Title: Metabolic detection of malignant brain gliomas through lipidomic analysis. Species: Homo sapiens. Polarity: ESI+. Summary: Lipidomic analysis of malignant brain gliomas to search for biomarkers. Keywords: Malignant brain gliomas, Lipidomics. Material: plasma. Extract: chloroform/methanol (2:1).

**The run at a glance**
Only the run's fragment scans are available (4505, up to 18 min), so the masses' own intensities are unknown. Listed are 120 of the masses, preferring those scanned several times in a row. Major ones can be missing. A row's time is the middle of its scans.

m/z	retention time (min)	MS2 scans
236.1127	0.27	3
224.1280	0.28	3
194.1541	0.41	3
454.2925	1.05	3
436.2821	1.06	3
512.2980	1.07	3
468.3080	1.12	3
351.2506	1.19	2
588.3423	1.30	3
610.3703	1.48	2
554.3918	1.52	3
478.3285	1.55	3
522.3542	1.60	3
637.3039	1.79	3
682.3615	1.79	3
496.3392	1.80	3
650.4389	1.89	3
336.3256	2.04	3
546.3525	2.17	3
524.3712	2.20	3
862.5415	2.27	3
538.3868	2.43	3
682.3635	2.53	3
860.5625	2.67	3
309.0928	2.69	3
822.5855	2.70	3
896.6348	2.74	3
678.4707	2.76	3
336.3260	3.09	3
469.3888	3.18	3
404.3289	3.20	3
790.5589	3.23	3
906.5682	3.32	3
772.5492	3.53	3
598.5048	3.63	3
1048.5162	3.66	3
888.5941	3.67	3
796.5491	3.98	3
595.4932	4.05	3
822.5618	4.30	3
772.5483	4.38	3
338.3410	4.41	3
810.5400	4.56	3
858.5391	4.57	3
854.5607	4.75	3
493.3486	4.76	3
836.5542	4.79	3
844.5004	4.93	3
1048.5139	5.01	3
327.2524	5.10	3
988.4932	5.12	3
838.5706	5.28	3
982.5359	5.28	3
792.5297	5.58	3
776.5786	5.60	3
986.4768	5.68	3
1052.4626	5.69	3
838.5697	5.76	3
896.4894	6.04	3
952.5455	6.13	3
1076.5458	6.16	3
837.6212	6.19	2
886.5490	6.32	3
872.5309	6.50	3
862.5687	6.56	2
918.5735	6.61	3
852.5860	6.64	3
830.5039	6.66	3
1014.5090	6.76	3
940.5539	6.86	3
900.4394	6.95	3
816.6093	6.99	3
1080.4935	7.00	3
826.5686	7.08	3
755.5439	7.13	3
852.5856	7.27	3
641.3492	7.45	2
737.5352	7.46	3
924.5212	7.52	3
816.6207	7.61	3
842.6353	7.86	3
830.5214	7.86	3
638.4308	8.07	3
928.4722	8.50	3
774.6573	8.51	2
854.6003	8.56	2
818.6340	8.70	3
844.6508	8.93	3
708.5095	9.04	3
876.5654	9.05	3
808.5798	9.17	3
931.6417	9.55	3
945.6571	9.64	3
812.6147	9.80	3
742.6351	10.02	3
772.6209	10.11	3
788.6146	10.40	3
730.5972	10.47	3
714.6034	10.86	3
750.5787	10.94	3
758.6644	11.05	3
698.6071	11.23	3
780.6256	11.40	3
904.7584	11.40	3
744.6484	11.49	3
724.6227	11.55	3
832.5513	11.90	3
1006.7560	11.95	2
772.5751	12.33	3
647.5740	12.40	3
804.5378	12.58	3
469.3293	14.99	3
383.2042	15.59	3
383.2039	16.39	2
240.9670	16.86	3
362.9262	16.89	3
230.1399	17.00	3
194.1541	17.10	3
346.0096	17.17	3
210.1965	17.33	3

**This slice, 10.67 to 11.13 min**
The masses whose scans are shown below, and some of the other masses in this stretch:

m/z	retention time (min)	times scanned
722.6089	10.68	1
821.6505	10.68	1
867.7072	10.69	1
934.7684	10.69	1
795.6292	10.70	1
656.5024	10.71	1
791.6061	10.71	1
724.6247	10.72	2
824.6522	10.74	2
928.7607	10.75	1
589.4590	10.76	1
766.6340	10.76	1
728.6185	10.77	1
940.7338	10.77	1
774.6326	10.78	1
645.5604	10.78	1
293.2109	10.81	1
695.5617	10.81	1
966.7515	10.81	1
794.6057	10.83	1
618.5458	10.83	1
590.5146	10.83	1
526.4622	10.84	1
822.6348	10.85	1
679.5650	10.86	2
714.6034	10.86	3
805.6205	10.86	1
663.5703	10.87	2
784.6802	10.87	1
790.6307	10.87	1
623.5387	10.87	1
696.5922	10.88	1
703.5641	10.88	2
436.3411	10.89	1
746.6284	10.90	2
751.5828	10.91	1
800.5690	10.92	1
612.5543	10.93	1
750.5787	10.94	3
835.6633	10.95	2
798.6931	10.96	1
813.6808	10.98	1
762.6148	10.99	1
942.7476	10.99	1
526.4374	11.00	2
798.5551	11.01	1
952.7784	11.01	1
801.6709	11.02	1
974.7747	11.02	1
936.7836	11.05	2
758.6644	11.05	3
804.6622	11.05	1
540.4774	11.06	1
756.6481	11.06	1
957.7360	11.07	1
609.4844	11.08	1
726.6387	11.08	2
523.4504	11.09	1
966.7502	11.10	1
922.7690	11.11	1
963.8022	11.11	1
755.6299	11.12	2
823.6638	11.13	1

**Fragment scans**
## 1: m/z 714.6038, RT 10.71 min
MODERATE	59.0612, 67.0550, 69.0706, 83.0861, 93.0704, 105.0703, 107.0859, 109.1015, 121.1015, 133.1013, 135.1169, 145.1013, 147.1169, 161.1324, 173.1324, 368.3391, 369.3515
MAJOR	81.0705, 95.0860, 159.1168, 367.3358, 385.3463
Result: Ion C45H80NO5+, likely [M+NH4]+ of C45H76O5; structure open. Class: Steroids and steroid derivatives.
Annotated peaks: 385.3463: C27H45O+; 369.3515: C27H45+; 367.3358: C27H43+; 173.1324: C13H17+; 161.1324: C12H17+; 159.1168: C12H15+; 147.1169: C11H15+; 145.1013: C11H13+; 135.1169: C10H15+; 133.1013: C10H13+; 121.1015: C9H13+; 109.1015: C8H13+; 107.0859: C8H11+; 105.0703: C8H9+; 95.0860: C7H11+; 93.0704: C7H9+; 83.0861: C6H11+; 81.0705: C6H9+; 69.0706: C5H9+; 67.0550: C5H7+

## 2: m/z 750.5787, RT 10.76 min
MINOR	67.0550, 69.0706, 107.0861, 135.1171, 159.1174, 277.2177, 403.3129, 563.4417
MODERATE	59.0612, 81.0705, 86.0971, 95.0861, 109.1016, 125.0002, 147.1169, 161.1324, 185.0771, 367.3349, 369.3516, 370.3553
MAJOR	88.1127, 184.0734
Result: Tentatively the lipid PC O-36:4 (C44H82NO7P, [M+H-H2O]+).
Annotated peaks: 563.4417: C31H64O6P+; 369.3516: C27H45+; 367.3349: C27H43+; 277.2177: C18H29O2+; 161.1324: C12H17+; 159.1174: C12H15+; 147.1169: C11H15+; 135.1171: C10H15+; 125.0002: C2H6O4P+; 109.1016: C8H13+; 107.0861: C8H11+; 95.0861: C7H11+; 88.1127: C5H14N+; 86.0971: C5H12N+; 81.0705: C6H9+; 69.0706: C5H9+; 67.0550: C5H7+

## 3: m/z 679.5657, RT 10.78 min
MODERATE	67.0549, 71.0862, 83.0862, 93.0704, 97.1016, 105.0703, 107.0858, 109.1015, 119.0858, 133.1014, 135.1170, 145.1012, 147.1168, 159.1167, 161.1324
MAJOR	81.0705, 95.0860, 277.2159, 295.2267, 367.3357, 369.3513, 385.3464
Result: Comes out with scan 1, and together they fit one molecule, C45H76O5, as [M+NH4]+ there and [M+H-H2O]+ here. The ion is then C45H75O4+.
Annotated peaks: 385.3464: C27H45O+; 369.3513: C27H45+; 367.3357: C27H43+; 295.2267: C18H31O3+; 277.2159: C18H29O2+; 161.1324: C12H17+; 159.1167: C12H15+; 147.1168: C11H15+; 145.1012: C11H13+; 135.1170: C10H15+; 133.1014: C10H13+; 119.0858: C9H11+; 109.1015: C8H13+; 107.0858: C8H11+; 105.0703: C8H9+; 97.1016: C7H13+; 95.0860: C7H11+; 93.0704: C7H9+; 83.0862: C6H11+; 81.0705: C6H9+; 71.0862: C5H11+; 67.0549: C5H7+

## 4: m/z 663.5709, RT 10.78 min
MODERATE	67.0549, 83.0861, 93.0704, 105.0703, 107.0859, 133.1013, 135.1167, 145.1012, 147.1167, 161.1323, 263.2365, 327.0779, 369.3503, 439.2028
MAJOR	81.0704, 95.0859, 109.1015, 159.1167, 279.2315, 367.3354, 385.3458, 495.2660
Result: Ion C45H75O3+, likely [M+H]+ of C45H74O3; structure open. Class: Steroids and steroid derivatives.
Annotated peaks: 385.3458: C27H45O+; 367.3354: C27H43+; 279.2315: C18H31O2+; 263.2365: C18H31O+; 161.1323: C12H17+; 159.1167: C12H15+; 147.1167: C11H15+; 145.1012: C11H13+; 135.1167: C10H15+; 133.1013: C10H13+; 109.1015: C8H13+; 107.0859: C8H11+; 105.0703: C8H9+; 95.0859: C7H11+; 93.0704: C7H9+; 83.0861: C6H11+; 81.0704: C6H9+; 67.0549: C5H7+

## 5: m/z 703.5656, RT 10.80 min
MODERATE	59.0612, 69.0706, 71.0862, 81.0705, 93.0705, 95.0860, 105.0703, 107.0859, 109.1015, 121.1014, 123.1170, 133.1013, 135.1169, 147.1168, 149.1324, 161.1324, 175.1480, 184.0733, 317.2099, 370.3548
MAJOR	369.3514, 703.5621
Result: Ion formula probably C45H76NaO4+. A better scan would help confirm this.
Annotated peaks: 703.5621: C45H76NaO4+ (precursor); 317.2099: C18H30NaO3+; 175.1480: C13H19+; 161.1324: C12H17+; 149.1324: C11H17+; 147.1168: C11H15+; 135.1169: C10H15+; 133.1013: C10H13+; 123.1170: C9H15+; 121.1014: C9H13+; 109.1015: C8H13+; 107.0859: C8H11+; 105.0703: C8H9+; 95.0860: C7H11+; 93.0705: C7H9+; 81.0705: C6H9+; 71.0862: C5H11+; 69.0706: C5H9+

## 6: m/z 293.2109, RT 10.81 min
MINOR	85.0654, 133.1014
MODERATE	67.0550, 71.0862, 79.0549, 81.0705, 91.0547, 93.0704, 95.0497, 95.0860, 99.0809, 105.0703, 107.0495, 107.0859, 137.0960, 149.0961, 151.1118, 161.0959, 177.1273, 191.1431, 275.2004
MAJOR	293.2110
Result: Ion formula C18H29O3+; adduct and structure open.
Annotated peaks: 293.2110: C18H29O3+ (precursor); 275.2004: C18H27O2+ (loss of H2O); 191.1431: C13H19O+; 177.1273: C12H17O+; 161.0959: C11H13O+; 151.1118: C10H15O+; 149.0961: C10H13O+; 137.0960: C9H13O+; 133.1014: C10H13+; 107.0859: C8H11+; 107.0495: C7H7O+; 105.0703: C8H9+; 99.0809: C6H11O+; 95.0860: C7H11+; 95.0497: C6H7O+; 93.0704: C7H9+; 91.0547: C7H7+; 85.0654: C5H9O+; 81.0705: C6H9+; 79.0549: C6H7+; 71.0862: C5H11+; 67.0550: C5H7+

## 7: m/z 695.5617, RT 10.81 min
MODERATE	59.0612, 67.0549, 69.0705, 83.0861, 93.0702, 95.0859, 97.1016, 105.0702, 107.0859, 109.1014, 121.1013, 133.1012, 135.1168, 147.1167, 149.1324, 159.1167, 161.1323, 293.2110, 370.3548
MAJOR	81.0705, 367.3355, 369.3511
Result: Ion formula probably C45H75O5+.
Annotated peaks: 369.3511: C27H45+; 367.3355: C27H43+; 293.2110: C18H29O3+; 161.1323: C12H17+; 159.1167: C12H15+; 149.1324: C11H17+; 147.1167: C11H15+; 135.1168: C10H15+; 133.1012: C10H13+; 121.1013: C9H13+; 109.1014: C8H13+; 107.0859: C8H11+; 105.0702: C8H9+; 97.1016: C7H13+; 95.0859: C7H11+; 93.0702: C7H9+; 83.0861: C6H11+; 81.0705: C6H9+; 69.0705: C5H9+; 67.0549: C5H7+

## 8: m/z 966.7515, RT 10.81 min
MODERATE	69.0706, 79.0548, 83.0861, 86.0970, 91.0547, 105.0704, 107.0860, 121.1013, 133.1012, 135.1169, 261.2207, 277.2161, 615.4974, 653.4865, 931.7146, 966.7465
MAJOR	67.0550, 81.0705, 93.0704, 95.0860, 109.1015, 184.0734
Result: Small ions: 135.1169 C10H15+, 133.1012 C10H13+, 121.1013 C9H13+, 109.1015 C8H13+, 107.0860 C8H11+, 105.0704 C8H9+, 95.0860 C7H11+, 93.0704 C7H9+, 91.0547 C7H7+, 86.0970 C5H12N+, 83.0861 C6H11+, 81.0705 C6H9+, 79.0548 C6H7+, 69.0706 C5H9+, 67.0550 C5H7+. Often a marker: 91.0547 (benzyl or tropylium); isomers are possible.

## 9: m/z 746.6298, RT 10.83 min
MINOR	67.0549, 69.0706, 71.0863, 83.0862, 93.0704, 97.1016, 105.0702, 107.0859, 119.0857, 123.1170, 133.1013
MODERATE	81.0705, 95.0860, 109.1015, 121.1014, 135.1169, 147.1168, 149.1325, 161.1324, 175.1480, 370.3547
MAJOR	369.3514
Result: Tentative formulas, best first: C46H84NO6+ 0.65. Top candidate: [M+NH4]+ of C46H80O6. Assuming C46H84NO6+: fragment formulas: 369.3514 C27H45+, 175.1480 C13H19+, 161.1324 C12H17+, 149.1325 C11H17+, 147.1168 C11H15+, 135.1169 C10H15+, 133.1013 C10H13+, 123.1170 C9H15+, 121.1014 C9H13+, 119.0857 C9H11+, 109.1015 C8H13+, 107.0859 C8H11+, 105.0702 C8H9+, 97.1016 C7H13+, 95.0860 C7H11+, 93.0704 C7H9+, 83.0862 C6H11+, 81.0705 C6H9+, 71.0863 C5H11+, 69.0706 C5H9+, 67.0549 C5H7+.

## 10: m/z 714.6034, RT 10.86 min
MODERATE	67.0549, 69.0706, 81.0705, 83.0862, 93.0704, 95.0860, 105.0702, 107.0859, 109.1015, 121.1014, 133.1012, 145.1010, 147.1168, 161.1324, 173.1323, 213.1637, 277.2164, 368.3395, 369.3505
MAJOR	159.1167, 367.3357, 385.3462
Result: Ion C45H80NO5+, likely [M+NH4]+ of C45H76O5; structure open.
Annotated peaks: 385.3462: C27H45O+; 369.3505: C27H45+; 367.3357: C27H43+; 277.2164: C18H29O2+; 213.1637: C16H21+; 173.1323: C13H17+; 161.1324: C12H17+; 159.1167: C12H15+; 147.1168: C11H15+; 145.1010: C11H13+; 133.1012: C10H13+; 121.1014: C9H13+; 109.1015: C8H13+; 107.0859: C8H11+; 105.0702: C8H9+; 95.0860: C7H11+; 93.0704: C7H9+; 83.0862: C6H11+; 81.0705: C6H9+; 69.0706: C5H9+; 67.0549: C5H7+

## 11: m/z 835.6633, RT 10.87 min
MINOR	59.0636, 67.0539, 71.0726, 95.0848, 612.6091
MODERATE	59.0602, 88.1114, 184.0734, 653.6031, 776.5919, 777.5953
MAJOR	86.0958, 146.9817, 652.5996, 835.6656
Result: Lipid SM 42:2;O2 (C47H93N2O6P, [M+Na]+); chains and positions are not fixed.
Annotated peaks: 835.6656: C47H93N2NaO6P+ (precursor); 776.5919: C44H84NNaO6P+ (loss of C3H9N); 146.9817: C2H5NaO4P+; 95.0848: C7H11+; 88.1114: C5H14N+; 86.0958: C5H12N+; 67.0539: C5H7+; 59.0602: C2H7N2+

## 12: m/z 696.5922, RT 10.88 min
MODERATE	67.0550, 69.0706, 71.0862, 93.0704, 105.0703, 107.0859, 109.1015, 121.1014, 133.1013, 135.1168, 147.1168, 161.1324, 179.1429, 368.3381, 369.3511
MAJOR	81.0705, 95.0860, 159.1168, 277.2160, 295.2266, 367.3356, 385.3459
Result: Ion C45H78NO4+, likely [M+NH4]+ of C45H74O4; structure open. Class: Steroids and steroid derivatives.
Annotated peaks: 385.3459: C27H45O+; 369.3511: C27H45+; 367.3356: C27H43+; 295.2266: C18H31O3+; 277.2160: C18H29O2+; 179.1429: C12H19O+; 161.1324: C12H17+; 159.1168: C12H15+; 147.1168: C11H15+; 135.1168: C10H15+; 133.1013: C10H13+; 121.1014: C9H13+; 109.1015: C8H13+; 107.0859: C8H11+; 105.0703: C8H9+; 95.0860: C7H11+; 93.0704: C7H9+; 81.0705: C6H9+; 71.0862: C5H11+; 69.0706: C5H9+; 67.0550: C5H7+

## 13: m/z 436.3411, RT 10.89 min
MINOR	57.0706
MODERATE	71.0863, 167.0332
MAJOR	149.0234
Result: Ion C26H46NO4+, likely [M+NH4]+ of C26H42O4; structure open.
Structure candidates for C26H42O4 [M+NH4]+, most likely first: Dinonyl phthalate, CCCCCCCCCOC(=O)c1ccccc1C(=O)OCCCCCCCCC: 0.11; Octyl decyl phthalate, CCCCCCCCCCOC(=O)c1ccccc1C(=O)OCCCCCCCC: 0.05; 1-O-heptyl 2-O-undecyl benzene-1,2-dicarboxylate, CCCCCCCCCCCOC(=O)c1ccccc1C(=O)OCCCCCCC: 0.04; bis(2-ethylheptyl) benzene-1,2-dicarboxylate, CCCCCC(CC)COC(=O)c1ccccc1C(=O)OCC(CC)CCCCC: 0.03; not listed: 0.77
Annotated peaks: 149.0234: C8H5O3+; 71.0863: C5H11+; 57.0706: C4H9+

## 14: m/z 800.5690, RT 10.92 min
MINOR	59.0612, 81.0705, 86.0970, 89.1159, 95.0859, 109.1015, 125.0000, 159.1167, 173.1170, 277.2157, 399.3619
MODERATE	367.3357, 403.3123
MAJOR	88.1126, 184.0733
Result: Small ions: 159.1167 C12H15+, 109.1015 C8H13+, 95.0859 C7H11+, 88.1126 C5H14N+, 86.0970 C5H12N+, 81.0705 C6H9+, 59.0612 C2H7N2+.

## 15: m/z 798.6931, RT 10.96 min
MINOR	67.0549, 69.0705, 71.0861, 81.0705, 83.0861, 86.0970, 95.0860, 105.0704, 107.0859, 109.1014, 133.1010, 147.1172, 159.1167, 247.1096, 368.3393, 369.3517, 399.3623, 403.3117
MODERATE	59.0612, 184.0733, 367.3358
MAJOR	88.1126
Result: Small ions: 159.1167 C12H15+, 147.1172 C11H15+, 109.1014 C8H13+, 95.0860 C7H11+, 88.1126 C5H14N+, 86.0970 C5H12N+, 81.0705 C6H9+, 69.0705 C5H9+, 67.0549 C5H7+, 59.0612 C2H7N2+.

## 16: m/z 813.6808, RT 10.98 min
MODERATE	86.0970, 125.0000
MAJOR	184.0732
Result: Comes out with scan 11, and together they fit one molecule, C47H93N2O6P, as [M+Na]+ there and [M+H]+ here. Level 3: SM 42:2;O2 | C47H93N2O6P | [M+H]+.
Annotated peaks: 125.0000: C2H6O4P+; 86.0970: C5H12N+

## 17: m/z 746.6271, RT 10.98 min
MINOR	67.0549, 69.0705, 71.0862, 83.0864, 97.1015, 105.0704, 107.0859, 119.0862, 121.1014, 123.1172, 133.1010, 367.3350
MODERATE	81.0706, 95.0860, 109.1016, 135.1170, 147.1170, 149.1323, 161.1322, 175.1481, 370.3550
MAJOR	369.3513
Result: Tentative formulas, best first: C46H84NO6+ 0.73. Top candidate: [M+NH4]+ of C46H80O6. Assuming C46H84NO6+: fragment formulas: 369.3513 C27H45+, 367.3350 C27H43+, 175.1481 C13H19+, 161.1322 C12H17+, 149.1323 C11H17+, 147.1170 C11H15+, 135.1170 C10H15+, 133.1010 C10H13+, 123.1172 C9H15+, 121.1014 C9H13+, 119.0862 C9H11+, 109.1016 C8H13+, 107.0859 C8H11+, 105.0704 C8H9+, 97.1015 C7H13+, 95.0860 C7H11+, 83.0864 C6H11+, 81.0706 C6H9+, 71.0862 C5H11+, 69.0705 C5H9+, 67.0549 C5H7+.

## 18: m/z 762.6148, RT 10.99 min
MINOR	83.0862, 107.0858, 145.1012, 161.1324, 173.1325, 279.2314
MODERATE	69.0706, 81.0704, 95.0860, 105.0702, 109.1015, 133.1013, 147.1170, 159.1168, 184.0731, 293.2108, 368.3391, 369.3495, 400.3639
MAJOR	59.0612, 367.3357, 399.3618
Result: Small ions: 173.1325 C13H17+, 161.1324 C12H17+, 159.1168 C12H15+, 147.1170 C11H15+, 145.1012 C11H13+, 133.1013 C10H13+, 109.1015 C8H13+, 107.0858 C8H11+, 105.0702 C8H9+, 95.0860 C7H11+, 83.0862 C6H11+, 81.0704 C6H9+, 69.0706 C5H9+, 59.0612 C2H7N2+.

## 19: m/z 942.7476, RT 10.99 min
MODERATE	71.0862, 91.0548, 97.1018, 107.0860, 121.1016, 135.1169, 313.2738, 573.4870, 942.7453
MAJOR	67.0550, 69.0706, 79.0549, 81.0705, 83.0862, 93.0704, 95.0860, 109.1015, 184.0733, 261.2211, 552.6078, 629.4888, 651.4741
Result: Small ions: 135.1169 C10H15+, 121.1016 C9H13+, 109.1015 C8H13+, 107.0860 C8H11+, 97.1018 C7H13+, 95.0860 C7H11+, 93.0704 C7H9+, 91.0548 C7H7+, 83.0862 C6H11+, 81.0705 C6H9+, 79.0549 C6H7+, 71.0862 C5H11+, 69.0706 C5H9+, 67.0550 C5H7+. Often a marker: 91.0548 (benzyl or tropylium); isomers are possible.

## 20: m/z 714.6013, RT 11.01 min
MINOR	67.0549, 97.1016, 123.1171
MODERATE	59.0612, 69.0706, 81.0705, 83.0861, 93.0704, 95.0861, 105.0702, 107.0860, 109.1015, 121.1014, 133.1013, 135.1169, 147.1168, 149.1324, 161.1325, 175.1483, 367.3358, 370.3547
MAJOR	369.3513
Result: Ion formula probably C45H80NO5+. A better scan would help confirm this.
Annotated peaks: 369.3513: C27H45+; 367.3358: C27H43+; 175.1483: C13H19+; 161.1325: C12H17+; 149.1324: C11H17+; 147.1168: C11H15+; 135.1169: C10H15+; 133.1013: C10H13+; 123.1171: C9H15+; 121.1014: C9H13+; 109.1015: C8H13+; 107.0860: C8H11+; 105.0702: C8H9+; 97.1016: C7H13+; 95.0861: C7H11+; 93.0704: C7H9+; 83.0861: C6H11+; 81.0705: C6H9+; 69.0706: C5H9+; 67.0549: C5H7+

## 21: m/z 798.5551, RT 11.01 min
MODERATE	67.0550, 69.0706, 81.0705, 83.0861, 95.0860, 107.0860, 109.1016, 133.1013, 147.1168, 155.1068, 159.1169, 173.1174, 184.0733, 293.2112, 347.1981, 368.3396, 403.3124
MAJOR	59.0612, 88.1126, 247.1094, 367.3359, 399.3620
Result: Small ions: 159.1169 C12H15+, 147.1168 C11H15+, 133.1013 C10H13+, 109.1016 C8H13+, 107.0860 C8H11+, 95.0860 C7H11+, 88.1126 C5H14N+, 83.0861 C6H11+, 81.0705 C6H9+, 69.0706 C5H9+, 67.0550 C5H7+, 59.0612 C2H7N2+.

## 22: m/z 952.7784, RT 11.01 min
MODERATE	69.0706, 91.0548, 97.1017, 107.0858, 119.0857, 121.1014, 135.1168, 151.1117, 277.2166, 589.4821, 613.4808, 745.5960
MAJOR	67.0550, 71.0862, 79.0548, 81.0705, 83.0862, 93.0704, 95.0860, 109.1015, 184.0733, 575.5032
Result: Small ions: 135.1168 C10H15+, 121.1014 C9H13+, 119.0857 C9H11+, 109.1015 C8H13+, 107.0858 C8H11+, 97.1017 C7H13+, 95.0860 C7H11+, 93.0704 C7H9+, 91.0548 C7H7+, 83.0862 C6H11+, 81.0705 C6H9+, 79.0548 C6H7+, 71.0862 C5H11+, 69.0706 C5H9+, 67.0550 C5H7+. Often a marker: 91.0548 (benzyl or tropylium); isomers are possible.

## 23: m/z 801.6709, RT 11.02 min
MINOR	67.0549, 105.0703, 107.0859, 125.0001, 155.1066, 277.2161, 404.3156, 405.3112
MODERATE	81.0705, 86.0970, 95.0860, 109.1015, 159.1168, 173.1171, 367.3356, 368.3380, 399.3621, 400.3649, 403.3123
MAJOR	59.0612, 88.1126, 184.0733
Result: Ion formula probably C46H92N2O6P+. The selected precursor is its M+2 isotope peak.

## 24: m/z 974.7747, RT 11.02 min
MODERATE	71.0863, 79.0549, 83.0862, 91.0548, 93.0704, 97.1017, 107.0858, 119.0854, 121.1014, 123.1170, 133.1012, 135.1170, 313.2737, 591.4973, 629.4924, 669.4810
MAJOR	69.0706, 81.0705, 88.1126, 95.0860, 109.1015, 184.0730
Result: Small ions: 135.1170 C10H15+, 133.1012 C10H13+, 123.1170 C9H15+, 121.1014 C9H13+, 119.0854 C9H11+, 109.1015 C8H13+, 107.0858 C8H11+, 97.1017 C7H13+, 95.0860 C7H11+, 93.0704 C7H9+, 91.0548 C7H7+, 88.1126 C5H14N+, 83.0862 C6H11+, 81.0705 C6H9+, 79.0549 C6H7+, 71.0863 C5H11+, 69.0706 C5H9+. Often a marker: 91.0548 (benzyl or tropylium); isomers are possible.

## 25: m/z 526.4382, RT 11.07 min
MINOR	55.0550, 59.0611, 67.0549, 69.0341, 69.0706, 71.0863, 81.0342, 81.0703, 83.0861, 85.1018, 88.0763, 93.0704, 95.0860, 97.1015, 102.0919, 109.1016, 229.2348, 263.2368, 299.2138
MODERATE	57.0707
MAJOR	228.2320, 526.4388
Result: Small ions: 109.1016 C8H13+, 102.0919 C5H12NO+, 97.1015 C7H13+, 95.0860 C7H11+, 93.0704 C7H9+, 88.0763 C4H10NO+, 85.1018 C6H13+, 83.0861 C6H11+, 81.0703 C6H9+, 81.0342 C5H5O+, 71.0863 C5H11+, 69.0706 C5H9+, 69.0341 C4H5O+, 67.0549 C5H7+, 59.0611 C2H7N2+, 57.0707 C4H9+, 55.0550 C4H7+. Tentative formulas, best first: C31H61NO3P+ 0.08.

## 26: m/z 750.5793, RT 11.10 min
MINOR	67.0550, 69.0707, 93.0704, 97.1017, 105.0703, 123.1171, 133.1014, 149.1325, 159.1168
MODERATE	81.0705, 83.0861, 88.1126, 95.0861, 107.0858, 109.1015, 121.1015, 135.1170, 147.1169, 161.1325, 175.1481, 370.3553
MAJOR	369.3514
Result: Small ions: 161.1325 C12H17+, 159.1168 C12H15+, 149.1325 C11H17+, 147.1169 C11H15+, 135.1170 C10H15+, 133.1014 C10H13+, 123.1171 C9H15+, 121.1015 C9H13+, 109.1015 C8H13+, 107.0858 C8H11+, 105.0703 C8H9+, 97.1017 C7H13+, 95.0861 C7H11+, 93.0704 C7H9+, 88.1126 C5H14N+, 83.0861 C6H11+, 81.0705 C6H9+, 69.0707 C5H9+, 67.0550 C5H7+. Tentative formulas, best first: C51H76NO3+ 0.12.

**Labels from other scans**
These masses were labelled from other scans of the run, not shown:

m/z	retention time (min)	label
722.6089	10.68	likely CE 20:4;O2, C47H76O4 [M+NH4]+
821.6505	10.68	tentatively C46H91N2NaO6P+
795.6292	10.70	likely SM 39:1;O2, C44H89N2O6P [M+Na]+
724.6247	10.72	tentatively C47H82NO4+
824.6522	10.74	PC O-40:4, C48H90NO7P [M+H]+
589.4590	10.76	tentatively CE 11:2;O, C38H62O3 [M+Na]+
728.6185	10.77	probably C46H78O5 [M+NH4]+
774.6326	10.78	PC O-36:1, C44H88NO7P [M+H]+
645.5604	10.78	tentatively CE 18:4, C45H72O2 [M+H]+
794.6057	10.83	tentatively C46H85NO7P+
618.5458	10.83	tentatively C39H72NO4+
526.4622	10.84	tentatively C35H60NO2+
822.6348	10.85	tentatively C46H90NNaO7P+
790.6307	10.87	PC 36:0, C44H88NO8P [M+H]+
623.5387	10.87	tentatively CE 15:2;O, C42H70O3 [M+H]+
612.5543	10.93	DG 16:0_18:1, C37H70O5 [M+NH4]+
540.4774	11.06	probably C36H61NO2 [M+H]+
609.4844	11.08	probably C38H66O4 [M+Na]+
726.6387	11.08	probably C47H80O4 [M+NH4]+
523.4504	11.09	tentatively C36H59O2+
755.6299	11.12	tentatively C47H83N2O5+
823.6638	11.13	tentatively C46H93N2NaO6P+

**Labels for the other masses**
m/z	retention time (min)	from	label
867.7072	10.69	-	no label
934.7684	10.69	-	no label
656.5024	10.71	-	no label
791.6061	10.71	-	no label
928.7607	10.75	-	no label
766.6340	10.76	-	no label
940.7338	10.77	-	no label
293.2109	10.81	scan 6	C18H29O3+
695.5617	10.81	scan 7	tentatively C45H75O5+
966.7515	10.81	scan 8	no label
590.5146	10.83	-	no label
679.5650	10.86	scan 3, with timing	probably [M+H-H2O]+ of the molecule that gives 714.6034 (C45H76O5)
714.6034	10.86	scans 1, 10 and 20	probably C45H76O5 [M+NH4]+
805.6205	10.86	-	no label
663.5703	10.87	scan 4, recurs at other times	probably C45H74O3 [M+H]+ (perhaps background, or a peak's tail)
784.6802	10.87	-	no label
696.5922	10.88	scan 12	probably C45H74O4 [M+NH4]+
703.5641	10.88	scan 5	tentatively C45H76NaO4+
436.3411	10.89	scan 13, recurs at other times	probably C26H42O4 [M+NH4]+ (perhaps background, or a peak's tail)
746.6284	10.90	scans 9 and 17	no label
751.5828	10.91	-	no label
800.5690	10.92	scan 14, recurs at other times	no label (perhaps background, or a peak's tail)
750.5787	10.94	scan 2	tentatively PC O-36:4, C44H82NO7P [M+H-H2O]+
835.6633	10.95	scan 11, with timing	probably [M+Na]+ of the molecule that gives 813.6808 (SM 42:2;O2)
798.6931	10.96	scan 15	no label
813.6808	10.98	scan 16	SM 42:2;O2, C47H93N2O6P [M+H]+
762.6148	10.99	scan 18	no label
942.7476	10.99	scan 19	no label
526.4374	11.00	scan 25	no label
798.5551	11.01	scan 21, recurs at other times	no label (perhaps background, or a peak's tail)
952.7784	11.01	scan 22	no label
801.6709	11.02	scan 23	perhaps an isotope peak of C46H92N2O6P+
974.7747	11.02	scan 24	no label
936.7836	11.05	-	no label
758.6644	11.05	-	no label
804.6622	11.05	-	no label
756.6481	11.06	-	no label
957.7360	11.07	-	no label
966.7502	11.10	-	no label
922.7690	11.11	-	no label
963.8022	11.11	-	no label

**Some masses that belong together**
- At 10.86 min, 2 masses probably come from one molecule, C45H76O5: 714.6034 [M+NH4]+ and 679.5650 [M+H-H2O]+.
- At 10.98 min, 2 masses probably come from one molecule, SM 42:2;O2 (C47H93N2O6P): 813.6808 [M+H]+ and 835.6633 [M+Na]+.